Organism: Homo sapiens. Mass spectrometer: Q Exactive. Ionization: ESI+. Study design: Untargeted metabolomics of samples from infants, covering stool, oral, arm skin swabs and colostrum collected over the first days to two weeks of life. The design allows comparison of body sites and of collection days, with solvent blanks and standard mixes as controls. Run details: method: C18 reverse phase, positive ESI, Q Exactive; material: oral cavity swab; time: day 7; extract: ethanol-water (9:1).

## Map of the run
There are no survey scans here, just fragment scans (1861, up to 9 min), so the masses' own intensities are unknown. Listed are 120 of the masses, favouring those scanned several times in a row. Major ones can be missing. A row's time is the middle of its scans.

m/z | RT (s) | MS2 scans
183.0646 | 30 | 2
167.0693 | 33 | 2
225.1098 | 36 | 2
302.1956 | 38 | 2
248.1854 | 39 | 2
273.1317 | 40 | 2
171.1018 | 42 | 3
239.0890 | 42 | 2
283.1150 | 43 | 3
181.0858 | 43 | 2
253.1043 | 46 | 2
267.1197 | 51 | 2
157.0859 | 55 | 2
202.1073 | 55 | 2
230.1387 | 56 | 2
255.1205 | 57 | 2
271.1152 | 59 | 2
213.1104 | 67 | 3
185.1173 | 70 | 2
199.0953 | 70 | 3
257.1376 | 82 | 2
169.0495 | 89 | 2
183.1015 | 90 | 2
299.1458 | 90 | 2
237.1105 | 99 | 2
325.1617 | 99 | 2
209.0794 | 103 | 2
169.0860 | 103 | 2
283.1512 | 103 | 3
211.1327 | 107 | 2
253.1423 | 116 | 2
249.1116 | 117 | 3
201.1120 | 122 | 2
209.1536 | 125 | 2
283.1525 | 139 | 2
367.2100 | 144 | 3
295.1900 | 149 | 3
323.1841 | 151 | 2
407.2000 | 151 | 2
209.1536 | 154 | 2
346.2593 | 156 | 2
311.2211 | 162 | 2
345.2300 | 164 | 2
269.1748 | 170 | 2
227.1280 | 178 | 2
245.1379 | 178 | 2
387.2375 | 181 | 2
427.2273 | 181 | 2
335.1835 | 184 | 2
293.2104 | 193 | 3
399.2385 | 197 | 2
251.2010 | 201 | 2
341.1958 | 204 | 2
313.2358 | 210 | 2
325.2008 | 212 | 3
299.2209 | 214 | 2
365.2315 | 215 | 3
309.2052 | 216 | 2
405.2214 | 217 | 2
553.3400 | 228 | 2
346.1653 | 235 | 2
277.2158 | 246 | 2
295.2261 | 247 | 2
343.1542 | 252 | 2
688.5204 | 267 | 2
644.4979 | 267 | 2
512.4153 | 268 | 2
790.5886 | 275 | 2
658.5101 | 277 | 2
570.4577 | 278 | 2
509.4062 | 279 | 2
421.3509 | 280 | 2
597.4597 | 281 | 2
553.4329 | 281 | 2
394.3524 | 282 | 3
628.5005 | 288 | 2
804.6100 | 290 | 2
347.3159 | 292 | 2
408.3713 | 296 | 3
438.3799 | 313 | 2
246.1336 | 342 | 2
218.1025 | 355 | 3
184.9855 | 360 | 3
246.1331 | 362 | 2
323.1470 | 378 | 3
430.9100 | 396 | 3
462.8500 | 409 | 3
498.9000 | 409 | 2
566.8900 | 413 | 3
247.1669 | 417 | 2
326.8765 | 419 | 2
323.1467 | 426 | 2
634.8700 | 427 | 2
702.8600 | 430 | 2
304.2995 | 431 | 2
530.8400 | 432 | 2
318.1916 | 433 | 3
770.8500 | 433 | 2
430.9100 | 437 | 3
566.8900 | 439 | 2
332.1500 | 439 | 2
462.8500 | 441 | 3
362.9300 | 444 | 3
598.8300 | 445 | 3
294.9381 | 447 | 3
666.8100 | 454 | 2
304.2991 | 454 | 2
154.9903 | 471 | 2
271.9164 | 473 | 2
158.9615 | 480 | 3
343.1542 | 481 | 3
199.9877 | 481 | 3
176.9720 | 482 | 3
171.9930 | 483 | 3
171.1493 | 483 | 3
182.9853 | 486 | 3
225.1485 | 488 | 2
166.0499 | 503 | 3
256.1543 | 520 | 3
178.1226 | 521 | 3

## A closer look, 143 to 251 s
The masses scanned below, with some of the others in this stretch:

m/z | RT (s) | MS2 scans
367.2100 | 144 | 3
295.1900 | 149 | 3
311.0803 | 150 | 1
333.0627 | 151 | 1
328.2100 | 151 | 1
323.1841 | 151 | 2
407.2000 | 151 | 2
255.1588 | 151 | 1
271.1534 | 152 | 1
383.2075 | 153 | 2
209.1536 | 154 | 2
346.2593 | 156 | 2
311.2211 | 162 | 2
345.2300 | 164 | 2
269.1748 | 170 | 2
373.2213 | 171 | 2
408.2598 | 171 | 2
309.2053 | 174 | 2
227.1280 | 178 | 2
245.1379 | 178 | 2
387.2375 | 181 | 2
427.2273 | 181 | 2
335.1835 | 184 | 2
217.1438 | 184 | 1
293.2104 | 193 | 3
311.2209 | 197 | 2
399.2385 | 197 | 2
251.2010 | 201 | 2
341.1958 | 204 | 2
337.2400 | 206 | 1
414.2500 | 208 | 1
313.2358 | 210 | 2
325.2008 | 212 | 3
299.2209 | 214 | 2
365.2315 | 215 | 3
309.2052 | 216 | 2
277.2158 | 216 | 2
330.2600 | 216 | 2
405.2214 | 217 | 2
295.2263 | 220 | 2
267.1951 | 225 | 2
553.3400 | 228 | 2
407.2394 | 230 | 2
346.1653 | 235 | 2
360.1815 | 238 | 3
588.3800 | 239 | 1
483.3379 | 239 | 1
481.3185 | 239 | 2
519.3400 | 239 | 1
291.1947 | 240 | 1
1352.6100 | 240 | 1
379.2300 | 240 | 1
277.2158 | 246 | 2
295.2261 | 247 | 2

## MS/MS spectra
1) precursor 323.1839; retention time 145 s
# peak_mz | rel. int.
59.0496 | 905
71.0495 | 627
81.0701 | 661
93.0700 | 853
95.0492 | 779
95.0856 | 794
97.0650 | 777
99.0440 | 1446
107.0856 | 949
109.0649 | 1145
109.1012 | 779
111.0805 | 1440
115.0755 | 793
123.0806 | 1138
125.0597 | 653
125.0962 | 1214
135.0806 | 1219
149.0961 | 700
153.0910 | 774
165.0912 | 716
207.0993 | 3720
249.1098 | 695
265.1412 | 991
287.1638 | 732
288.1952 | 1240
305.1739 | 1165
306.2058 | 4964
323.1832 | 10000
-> Composition C18H27O5+; not identified further. This scan alone may not settle the call.
Fragment ions:
  m/z 59.0496 C3H7O+
  m/z 71.0495 C4H7O+
  m/z 81.0701 C6H9+
  m/z 93.0700 C7H9+
  m/z 95.0492 C6H7O+
  m/z 95.0856 C7H11+
  m/z 97.0650 C6H9O+
  m/z 99.0440 C5H7O2+
  m/z 107.0856 C8H11+
  m/z 109.0649 C7H9O+
  m/z 109.1012 C8H13+
  m/z 111.0805 C7H11O+
  m/z 115.0755 C6H11O2+
  m/z 125.0597 C7H9O2+
  m/z 135.0806 C9H11O+
  m/z 149.0961 C10H13O+
  m/z 153.0910 C9H13O2+
  m/z 165.0912 C10H13O2+
  m/z 287.1638 C18H23O3+ loss of 2 H2O
  m/z 305.1739 C18H25O4+ loss of H2O
  m/z 323.1832 C18H27O5+ (precursor)

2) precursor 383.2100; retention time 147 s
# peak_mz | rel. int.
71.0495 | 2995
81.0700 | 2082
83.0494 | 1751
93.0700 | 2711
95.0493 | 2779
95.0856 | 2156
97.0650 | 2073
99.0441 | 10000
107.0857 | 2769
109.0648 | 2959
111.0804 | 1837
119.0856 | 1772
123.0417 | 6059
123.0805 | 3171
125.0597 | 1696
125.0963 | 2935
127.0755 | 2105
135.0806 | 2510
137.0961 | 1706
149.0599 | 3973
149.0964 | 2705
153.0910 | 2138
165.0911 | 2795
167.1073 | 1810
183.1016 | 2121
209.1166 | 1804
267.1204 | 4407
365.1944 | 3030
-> Fragments with one fitting formula: 119.0856 C9H11+, 107.0857 C8H11+, 95.0856 C7H11+, 93.0700 C7H9+, 81.0700 C6H9+.

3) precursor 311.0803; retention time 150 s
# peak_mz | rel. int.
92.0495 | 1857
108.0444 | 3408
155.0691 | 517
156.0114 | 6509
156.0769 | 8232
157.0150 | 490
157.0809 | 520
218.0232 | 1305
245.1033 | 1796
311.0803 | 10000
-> Putatively Sulfadimethoxine (C12H14N4O4S, [M+H]+): COc1cc(NS(=O)(=O)c2ccc(N)cc2)nc(OC)n1 Alternative with the same formula: Sulfadoxine (COc1ncnc(NS(=O)(=O)c2ccc(N)cc2)c1OC). (Benzenoids / Benzene and substituted derivatives).
Fragment ions:
  m/z 92.0495 C6H6N+
  m/z 108.0444 C6H6NO+
  m/z 156.0114 C6H6NO2S+
  m/z 156.0769 C6H10N3O2+
  m/z 218.0232 C6H8N3O4S+ loss of C6H7N
  m/z 245.1033 C12H13N4O2+ loss of H2O2S
  m/z 311.0803 C12H15N4O4S+ (precursor)

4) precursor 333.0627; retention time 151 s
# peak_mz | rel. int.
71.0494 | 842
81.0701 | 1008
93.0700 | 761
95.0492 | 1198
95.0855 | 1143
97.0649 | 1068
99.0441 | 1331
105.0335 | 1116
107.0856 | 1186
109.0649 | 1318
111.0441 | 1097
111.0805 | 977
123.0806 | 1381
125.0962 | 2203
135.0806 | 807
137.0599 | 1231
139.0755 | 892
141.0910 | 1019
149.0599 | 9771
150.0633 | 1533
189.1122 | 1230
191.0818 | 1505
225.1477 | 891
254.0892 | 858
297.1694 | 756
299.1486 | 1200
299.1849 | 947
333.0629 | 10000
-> Elutes with scan 3, and the two masses fit one molecule, C12H14N4O4S, as [M+H]+ there and [M+Na]+ here. [M+Na]+ of C12H14N4O4S; best candidate, uncertain: Sulfadimethoxine, COc1cc(NS(=O)(=O)c2ccc(N)cc2)nc(OC)n1. Class: Benzene and substituted derivatives. Another ion of the same compound would help confirm this.
Fragment ions:
  m/z 71.0494 C4H7O+
  m/z 81.0701 C6H9+
  m/z 93.0700 C7H9+
  m/z 95.0492 C6H7O+
  m/z 95.0855 C7H11+
  m/z 97.0649 C6H9O+
  m/z 99.0441 C5H7O2+
  m/z 105.0335 C7H5O+
  m/z 107.0856 C8H11+
  m/z 109.0649 C7H9O+
  m/z 111.0441 C6H7O2+
  m/z 111.0805 C7H11O+
  m/z 135.0806 C9H11O+
  m/z 137.0599 C8H9O2+
  m/z 139.0755 C8H11O2+
  m/z 141.0910 C8H13O2+
  m/z 149.0599 C9H9O2+
  m/z 191.0818 C10H11N2O2+
  m/z 254.0892 C12H13N3NaO2+ loss of HNO2S
  m/z 333.0629 C12H14N4NaO4S+ (precursor)

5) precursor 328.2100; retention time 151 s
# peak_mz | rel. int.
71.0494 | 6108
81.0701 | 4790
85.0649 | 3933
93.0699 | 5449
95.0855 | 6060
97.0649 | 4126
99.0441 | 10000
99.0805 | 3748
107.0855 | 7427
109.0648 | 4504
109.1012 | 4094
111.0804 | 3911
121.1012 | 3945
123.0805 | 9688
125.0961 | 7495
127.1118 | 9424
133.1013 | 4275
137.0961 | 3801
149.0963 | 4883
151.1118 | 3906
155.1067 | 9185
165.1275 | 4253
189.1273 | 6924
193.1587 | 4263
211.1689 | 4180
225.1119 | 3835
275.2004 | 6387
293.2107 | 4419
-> Ion formula probably C17H30NO5+. Another ion of the same compound would help confirm this.
Fragment ions:
  m/z 71.0494 C4H7O+
  m/z 81.0701 C6H9+
  m/z 85.0649 C5H9O+
  m/z 93.0699 C7H9+
  m/z 95.0855 C7H11+
  m/z 97.0649 C6H9O+
  m/z 99.0441 C5H7O2+
  m/z 99.0805 C6H11O+
  m/z 107.0855 C8H11+
  m/z 109.0648 C7H9O+
  m/z 109.1012 C8H13+
  m/z 111.0804 C7H11O+
  m/z 121.1012 C9H13+
  m/z 127.1118 C8H15O+
  m/z 133.1013 C10H13+
  m/z 137.0961 C9H13O+
  m/z 149.0963 C10H13O+
  m/z 151.1118 C10H15O+
  m/z 155.1067 C9H15O2+
  m/z 165.1275 C11H17O+
  m/z 193.1587 C13H21O+
  m/z 211.1689 C13H23O2+
  m/z 225.1119 C12H17O4+

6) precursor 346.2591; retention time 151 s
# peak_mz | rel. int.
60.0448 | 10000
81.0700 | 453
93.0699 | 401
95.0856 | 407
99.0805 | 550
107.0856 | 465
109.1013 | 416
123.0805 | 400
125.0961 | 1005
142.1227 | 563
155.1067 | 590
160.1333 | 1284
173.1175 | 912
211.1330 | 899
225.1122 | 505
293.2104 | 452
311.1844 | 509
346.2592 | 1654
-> Ion formula probably C18H36NO5+. This scan alone may not settle the call.
Fragment ions:
  m/z 81.0700 C6H9+
  m/z 93.0699 C7H9+
  m/z 95.0856 C7H11+
  m/z 99.0805 C6H11O+
  m/z 107.0856 C8H11+
  m/z 109.1013 C8H13+
  m/z 155.1067 C9H15O2+
  m/z 160.1333 C8H18NO2+
  m/z 173.1175 C9H17O3+
  m/z 293.2104 C18H29O3+ loss of 2 H2O + NH3
  m/z 346.2592 C18H36NO5+ (precursor)

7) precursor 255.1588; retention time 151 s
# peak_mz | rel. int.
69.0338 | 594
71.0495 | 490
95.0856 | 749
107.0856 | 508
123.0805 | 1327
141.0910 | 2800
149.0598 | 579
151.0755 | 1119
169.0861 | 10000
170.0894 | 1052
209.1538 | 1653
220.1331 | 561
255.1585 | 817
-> C14H23O4+; most likely C14H22O4 as [M+H]+. No structure assigned.
Fragment ions:
  m/z 69.0338 C4H5O+
  m/z 71.0495 C4H7O+
  m/z 95.0856 C7H11+
  m/z 107.0856 C8H11+
  m/z 141.0910 C8H13O2+
  m/z 151.0755 C9H11O2+
  m/z 169.0861 C9H13O3+ loss of C5H10O
  m/z 209.1538 C13H21O2+ loss of CH2O2
  m/z 255.1585 C14H23O4+ (precursor)

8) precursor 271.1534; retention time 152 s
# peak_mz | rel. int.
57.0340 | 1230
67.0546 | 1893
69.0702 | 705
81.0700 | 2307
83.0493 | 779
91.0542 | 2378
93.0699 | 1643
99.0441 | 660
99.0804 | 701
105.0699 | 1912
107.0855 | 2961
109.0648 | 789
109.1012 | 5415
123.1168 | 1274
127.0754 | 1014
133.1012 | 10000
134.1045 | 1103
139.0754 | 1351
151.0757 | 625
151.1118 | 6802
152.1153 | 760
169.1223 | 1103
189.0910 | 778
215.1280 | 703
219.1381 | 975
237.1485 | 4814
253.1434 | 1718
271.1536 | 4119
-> Ion formula probably C14H23O5+. This scan alone may not settle the call.
Fragment ions:
  m/z 57.0340 C3H5O+
  m/z 67.0546 C5H7+
  m/z 69.0702 C5H9+
  m/z 81.0700 C6H9+
  m/z 83.0493 C5H7O+
  m/z 91.0542 C7H7+
  m/z 93.0699 C7H9+
  m/z 99.0441 C5H7O2+
  m/z 99.0804 C6H11O+
  m/z 105.0699 C8H9+
  m/z 107.0855 C8H11+
  m/z 109.0648 C7H9O+
  m/z 109.1012 C8H13+
  m/z 123.1168 C9H15+
  m/z 127.0754 C7H11O2+
  m/z 133.1012 C10H13+
  m/z 139.0754 C8H11O2+
  m/z 151.0757 C9H11O2+
  m/z 151.1118 C10H15O+
  m/z 169.1223 C10H17O2+
  m/z 189.0910 C12H13O2+
  m/z 215.1280 C11H19O4+ loss of C3H4O
  m/z 253.1434 C14H21O4+ loss of H2O
  m/z 271.1536 C14H23O5+ (precursor)

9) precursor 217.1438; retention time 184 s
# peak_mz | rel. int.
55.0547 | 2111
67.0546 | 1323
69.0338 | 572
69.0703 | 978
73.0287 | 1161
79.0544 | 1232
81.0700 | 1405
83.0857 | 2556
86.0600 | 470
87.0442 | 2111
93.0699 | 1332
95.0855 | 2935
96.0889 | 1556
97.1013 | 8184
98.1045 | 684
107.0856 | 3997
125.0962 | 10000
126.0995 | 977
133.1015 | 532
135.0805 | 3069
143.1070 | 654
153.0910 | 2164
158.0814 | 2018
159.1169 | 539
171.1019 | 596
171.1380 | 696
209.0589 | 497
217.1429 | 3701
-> Composition C11H21O4+; not identified further.
Fragment ions:
  m/z 55.0547 C4H7+
  m/z 67.0546 C5H7+
  m/z 69.0338 C4H5O+
  m/z 69.0703 C5H9+
  m/z 73.0287 C3H5O2+
  m/z 79.0544 C6H7+
  m/z 81.0700 C6H9+
  m/z 83.0857 C6H11+
  m/z 87.0442 C4H7O2+
  m/z 93.0699 C7H9+
  m/z 95.0855 C7H11+
  m/z 97.1013 C7H13+
  m/z 107.0856 C8H11+
  m/z 133.1015 C10H13+
  m/z 135.0805 C9H11O+
  m/z 143.1070 C8H15O2+ loss of C3H6O2
  m/z 153.0910 C9H13O2+
  m/z 171.1019 C9H15O3+ loss of C2H6O
  m/z 171.1380 C10H19O2+ loss of CH2O2
  m/z 217.1429 C11H21O4+ (precursor)

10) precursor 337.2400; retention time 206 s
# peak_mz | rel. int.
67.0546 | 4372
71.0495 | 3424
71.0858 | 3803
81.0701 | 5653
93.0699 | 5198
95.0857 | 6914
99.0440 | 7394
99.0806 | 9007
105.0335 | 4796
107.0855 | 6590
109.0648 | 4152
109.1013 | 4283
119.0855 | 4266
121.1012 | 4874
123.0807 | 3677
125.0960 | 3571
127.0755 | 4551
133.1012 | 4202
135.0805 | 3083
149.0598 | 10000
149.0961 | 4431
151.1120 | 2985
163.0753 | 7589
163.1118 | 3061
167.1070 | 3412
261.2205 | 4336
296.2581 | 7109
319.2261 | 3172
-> Tentative formulas, best first: C17H37O4S+, score 0.81. Top candidate: [M+H]+ of C17H36O4S. Assuming C17H37O4S+: peaks explained: 167.1070 C10H15O2+, 163.1118 C11H15O+, 151.1120 C10H15O+, 149.0961 C10H13O+, 135.0805 C9H11O+, 133.1012 C10H13+, 127.0755 C7H11O2+, 121.1012 C9H13+, 119.0855 C9H11+, 109.1013 C8H13+, 109.0648 C7H9O+, 107.0855 C8H11+, 99.0806 C6H11O+, 99.0440 C5H7O2+, 95.0857 C7H11+, 93.0699 C7H9+, 81.0701 C6H9+, 71.0858 C5H11+, 71.0495 C4H7O+, 67.0546 C5H7+.

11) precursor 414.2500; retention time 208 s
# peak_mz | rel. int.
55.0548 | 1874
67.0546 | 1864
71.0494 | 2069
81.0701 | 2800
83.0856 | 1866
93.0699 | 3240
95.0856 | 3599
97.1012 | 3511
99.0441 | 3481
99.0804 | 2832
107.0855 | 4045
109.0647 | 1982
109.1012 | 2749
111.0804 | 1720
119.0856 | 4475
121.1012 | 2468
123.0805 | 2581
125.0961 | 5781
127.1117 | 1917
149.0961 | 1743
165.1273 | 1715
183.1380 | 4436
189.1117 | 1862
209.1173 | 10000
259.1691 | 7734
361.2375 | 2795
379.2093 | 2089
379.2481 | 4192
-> Fragments with one fitting formula: 121.1012 C9H13+, 119.0856 C9H11+, 109.1012 C8H13+, 107.0855 C8H11+, 97.1012 C7H13+, 95.0856 C7H11+, 93.0699 C7H9+, 83.0856 C6H11+, 81.0701 C6H9+, 67.0546 C5H7+, 55.0548 C4H7+.

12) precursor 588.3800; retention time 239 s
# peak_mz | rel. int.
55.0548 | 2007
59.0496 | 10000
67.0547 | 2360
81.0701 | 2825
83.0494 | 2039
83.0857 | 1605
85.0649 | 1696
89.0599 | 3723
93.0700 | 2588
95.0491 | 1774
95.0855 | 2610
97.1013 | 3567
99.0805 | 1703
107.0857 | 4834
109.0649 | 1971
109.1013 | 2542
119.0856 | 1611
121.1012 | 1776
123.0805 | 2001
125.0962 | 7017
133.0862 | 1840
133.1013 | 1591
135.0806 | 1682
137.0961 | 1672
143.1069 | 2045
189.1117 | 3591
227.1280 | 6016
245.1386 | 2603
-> Fragments with one fitting formula: 133.1013 C10H13+, 121.1012 C9H13+, 119.0856 C9H11+, 109.1013 C8H13+, 107.0857 C8H11+, 97.1013 C7H13+, 95.0855 C7H11+, 93.0700 C7H9+, 89.0599 C4H9O2+, 83.0857 C6H11+, 81.0701 C6H9+, 67.0547 C5H7+, 59.0496 C3H7O+, 55.0548 C4H7+. Possible markers: 89.0599 (polyethylene glycol unit).

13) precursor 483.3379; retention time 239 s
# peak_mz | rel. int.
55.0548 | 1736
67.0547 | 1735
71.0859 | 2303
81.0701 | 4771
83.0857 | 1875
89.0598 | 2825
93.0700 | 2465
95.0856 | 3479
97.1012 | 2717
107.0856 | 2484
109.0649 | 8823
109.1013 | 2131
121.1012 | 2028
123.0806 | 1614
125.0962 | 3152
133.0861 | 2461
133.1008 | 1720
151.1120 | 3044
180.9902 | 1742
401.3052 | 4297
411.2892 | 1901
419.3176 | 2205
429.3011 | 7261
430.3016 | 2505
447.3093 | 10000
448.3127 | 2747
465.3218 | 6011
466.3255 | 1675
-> Fragments with one fitting formula: 133.1008 C10H13+, 121.1012 C9H13+, 109.1013 C8H13+, 107.0856 C8H11+, 97.1012 C7H13+, 95.0856 C7H11+, 93.0700 C7H9+, 89.0598 C4H9O2+, 83.0857 C6H11+, 81.0701 C6H9+, 71.0859 C5H11+, 67.0547 C5H7+, 55.0548 C4H7+. Possible markers: 89.0598 (polyethylene glycol unit).

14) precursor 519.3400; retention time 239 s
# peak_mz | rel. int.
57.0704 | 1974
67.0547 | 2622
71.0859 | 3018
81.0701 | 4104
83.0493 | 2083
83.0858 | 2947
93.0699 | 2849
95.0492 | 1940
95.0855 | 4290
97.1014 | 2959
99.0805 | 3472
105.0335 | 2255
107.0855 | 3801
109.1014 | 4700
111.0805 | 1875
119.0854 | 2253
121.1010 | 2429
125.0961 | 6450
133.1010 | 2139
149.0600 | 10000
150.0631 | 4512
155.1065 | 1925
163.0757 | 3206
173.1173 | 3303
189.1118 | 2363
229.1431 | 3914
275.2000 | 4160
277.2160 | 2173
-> Fragments with one fitting formula: 133.1010 C10H13+, 121.1010 C9H13+, 119.0854 C9H11+, 109.1014 C8H13+, 107.0855 C8H11+, 97.1014 C7H13+, 95.0855 C7H11+, 93.0699 C7H9+, 83.0858 C6H11+, 81.0701 C6H9+, 71.0859 C5H11+, 67.0547 C5H7+, 57.0704 C4H9+.

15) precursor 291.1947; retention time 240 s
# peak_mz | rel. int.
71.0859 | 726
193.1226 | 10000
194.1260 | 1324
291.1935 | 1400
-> Composition C18H27O3+; not identified further. This scan alone may not settle the call.
Fragment ions:
  m/z 71.0859 C5H11+
  m/z 193.1226 C12H17O2+ loss of C6H10O
  m/z 291.1935 C18H27O3+ (precursor)

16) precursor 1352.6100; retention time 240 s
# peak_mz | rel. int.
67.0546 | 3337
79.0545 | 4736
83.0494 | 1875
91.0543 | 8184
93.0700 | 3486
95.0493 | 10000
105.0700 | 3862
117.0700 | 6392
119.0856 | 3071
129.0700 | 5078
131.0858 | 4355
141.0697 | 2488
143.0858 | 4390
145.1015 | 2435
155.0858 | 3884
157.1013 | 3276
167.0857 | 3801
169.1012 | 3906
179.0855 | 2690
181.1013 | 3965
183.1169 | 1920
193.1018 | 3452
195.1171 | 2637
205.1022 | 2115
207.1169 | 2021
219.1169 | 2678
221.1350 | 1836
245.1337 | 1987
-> Fragments with one fitting formula: 169.1012 C13H13+, 157.1013 C12H13+, 155.0858 C12H11+, 145.1015 C11H13+, 143.0858 C11H11+, 141.0697 C11H9+, 131.0858 C10H11+, 129.0700 C10H9+, 119.0856 C9H11+, 117.0700 C9H9+, 105.0700 C8H9+, 93.0700 C7H9+, 91.0543 C7H7+, 79.0545 C6H7+, 67.0546 C5H7+. Possible markers: 91.0543 (benzyl or tropylium).

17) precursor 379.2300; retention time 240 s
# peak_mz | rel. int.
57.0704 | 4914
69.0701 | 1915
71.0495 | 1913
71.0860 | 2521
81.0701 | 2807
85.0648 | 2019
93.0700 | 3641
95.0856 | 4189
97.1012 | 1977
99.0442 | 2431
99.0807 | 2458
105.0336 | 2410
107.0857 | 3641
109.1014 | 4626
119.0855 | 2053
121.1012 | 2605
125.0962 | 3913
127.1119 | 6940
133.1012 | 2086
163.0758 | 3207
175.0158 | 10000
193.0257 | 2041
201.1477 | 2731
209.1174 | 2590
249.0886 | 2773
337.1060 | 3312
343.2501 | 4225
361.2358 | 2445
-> Fragments with one fitting formula: 133.1012 C10H13+, 121.1012 C9H13+, 119.0855 C9H11+, 109.1014 C8H13+, 107.0857 C8H11+, 97.1012 C7H13+, 95.0856 C7H11+, 93.0700 C7H9+, 81.0701 C6H9+, 71.0860 C5H11+, 69.0701 C5H9+, 57.0704 C4H9+.

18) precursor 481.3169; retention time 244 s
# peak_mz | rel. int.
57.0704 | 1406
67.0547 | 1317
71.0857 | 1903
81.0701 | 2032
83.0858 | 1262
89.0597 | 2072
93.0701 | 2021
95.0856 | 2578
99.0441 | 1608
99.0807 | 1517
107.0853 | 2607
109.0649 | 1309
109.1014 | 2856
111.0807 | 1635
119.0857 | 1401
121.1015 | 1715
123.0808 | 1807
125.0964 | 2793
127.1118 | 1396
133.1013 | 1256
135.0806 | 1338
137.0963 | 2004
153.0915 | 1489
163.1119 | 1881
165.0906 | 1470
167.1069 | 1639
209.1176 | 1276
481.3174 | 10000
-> Ion formula probably C27H45O7+. This scan alone may not settle the call.
Fragment ions:
  m/z 57.0704 C4H9+
  m/z 67.0547 C5H7+
  m/z 71.0857 C5H11+
  m/z 81.0701 C6H9+
  m/z 83.0858 C6H11+
  m/z 93.0701 C7H9+
  m/z 95.0856 C7H11+
  m/z 99.0441 C5H7O2+
  m/z 99.0807 C6H11O+
  m/z 107.0853 C8H11+
  m/z 109.0649 C7H9O+
  m/z 109.1014 C8H13+
  m/z 111.0807 C7H11O+
  m/z 119.0857 C9H11+
  m/z 121.1015 C9H13+
  m/z 127.1118 C8H15O+
  m/z 133.1013 C10H13+
  m/z 135.0806 C9H11O+
  m/z 137.0963 C9H13O+
  m/z 153.0915 C9H13O2+
  m/z 163.1119 C11H15O+
  m/z 165.0906 C10H13O2+
  m/z 167.1069 C10H15O2+
  m/z 209.1176 C12H17O3+
  m/z 481.3174 C27H45O7+ (precursor)

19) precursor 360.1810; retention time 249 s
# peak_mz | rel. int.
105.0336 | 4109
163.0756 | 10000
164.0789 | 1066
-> [M+NH4]+ of C20H22O5; best candidate, uncertain: Di(propylene glycol) dibenzoate, CC(COCC(C)OC(=O)c1ccccc1)OC(=O)c1ccccc1. Class: Benzene and substituted derivatives.
Ranked candidates for C20H22O5 [M+NH4]+:
  0.63 Di(propylene glycol) dibenzoate, CC(COCC(C)OC(=O)c1ccccc1)OC(=O)c1ccccc1
  0.14 2-(2-benzoyloxypropoxy)propyl benzoate, CC(COC(=O)c1ccccc1)OCC(C)OC(=O)c1ccccc1
  0.06 2-(1-benzoyloxypropan-2-yloxy)propyl benzoate, CC(COC(=O)c1ccccc1)OC(C)COC(=O)c1ccccc1
  0.04 3-(3-benzoyloxypropoxy)propyl benzoate, O=C(OCCCOCCCOC(=O)c1ccccc1)c1ccccc1
  0.13 other
Fragment ions:
  m/z 105.0336 C7H5O+
  m/z 163.0756 C10H11O2+

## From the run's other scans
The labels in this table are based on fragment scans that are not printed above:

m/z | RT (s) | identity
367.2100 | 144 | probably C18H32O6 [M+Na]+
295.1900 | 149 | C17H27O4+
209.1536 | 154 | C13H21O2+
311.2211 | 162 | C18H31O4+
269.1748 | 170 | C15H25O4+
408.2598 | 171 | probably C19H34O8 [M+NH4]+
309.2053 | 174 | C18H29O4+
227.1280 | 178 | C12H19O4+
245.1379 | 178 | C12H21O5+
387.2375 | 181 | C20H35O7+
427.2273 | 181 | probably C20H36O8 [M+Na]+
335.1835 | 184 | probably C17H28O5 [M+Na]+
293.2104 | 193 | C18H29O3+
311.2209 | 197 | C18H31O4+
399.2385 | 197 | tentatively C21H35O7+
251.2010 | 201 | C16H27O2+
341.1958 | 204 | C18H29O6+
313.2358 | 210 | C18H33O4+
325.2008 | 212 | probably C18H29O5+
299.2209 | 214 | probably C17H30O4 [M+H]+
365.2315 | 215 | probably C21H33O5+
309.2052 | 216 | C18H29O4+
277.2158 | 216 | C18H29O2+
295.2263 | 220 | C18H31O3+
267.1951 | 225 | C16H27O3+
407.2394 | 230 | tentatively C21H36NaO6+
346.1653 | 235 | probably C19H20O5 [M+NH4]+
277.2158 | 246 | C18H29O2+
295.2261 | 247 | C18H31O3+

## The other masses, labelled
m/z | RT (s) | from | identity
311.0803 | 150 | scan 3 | putatively Sulfadimethoxine or an isomer, C12H14N4O4S [M+H]+, often an added standard
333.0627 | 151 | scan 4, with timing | probably [M+Na]+ of the molecule that gives 311.0803 (putatively Sulfadimethoxine or an isomer), often an added standard
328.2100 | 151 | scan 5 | tentatively C17H30NO5+
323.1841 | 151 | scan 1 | probably C18H27O5+
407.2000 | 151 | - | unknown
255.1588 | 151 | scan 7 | probably C14H22O4 [M+H]+
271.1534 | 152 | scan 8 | tentatively C14H23O5+
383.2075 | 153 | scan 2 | unknown
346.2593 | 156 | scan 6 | tentatively C18H36NO5+
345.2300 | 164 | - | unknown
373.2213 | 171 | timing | probably [M+H-H2O]+ of the molecule that gives 408.2598 (C19H34O8)
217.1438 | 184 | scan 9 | C11H21O4+
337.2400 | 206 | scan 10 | unknown
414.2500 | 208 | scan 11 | unknown
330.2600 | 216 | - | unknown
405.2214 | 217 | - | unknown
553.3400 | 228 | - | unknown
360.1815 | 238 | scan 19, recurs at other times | tentatively Di(propylene glycol) dibenzoate, C20H22O5 [M+NH4]+, usually a lab contaminant (perhaps background, or a peak's tail)
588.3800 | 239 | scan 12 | unknown
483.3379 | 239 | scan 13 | unknown
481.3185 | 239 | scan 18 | tentatively C27H45O7+
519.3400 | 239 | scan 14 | unknown
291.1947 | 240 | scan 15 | probably C18H27O3+
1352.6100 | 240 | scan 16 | unknown
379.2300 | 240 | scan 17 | unknown

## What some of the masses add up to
- At 150 s, 2 masses probably come from one molecule, putatively Sulfadimethoxine or an isomer (C12H14N4O4S), often an added standard: 311.0803 [M+H]+ and 333.0627 [M+Na]+.
- At 171 s, 2 masses probably come from one molecule, C19H34O8: 408.2598 [M+NH4]+ and 373.2213 [M+H-H2O]+.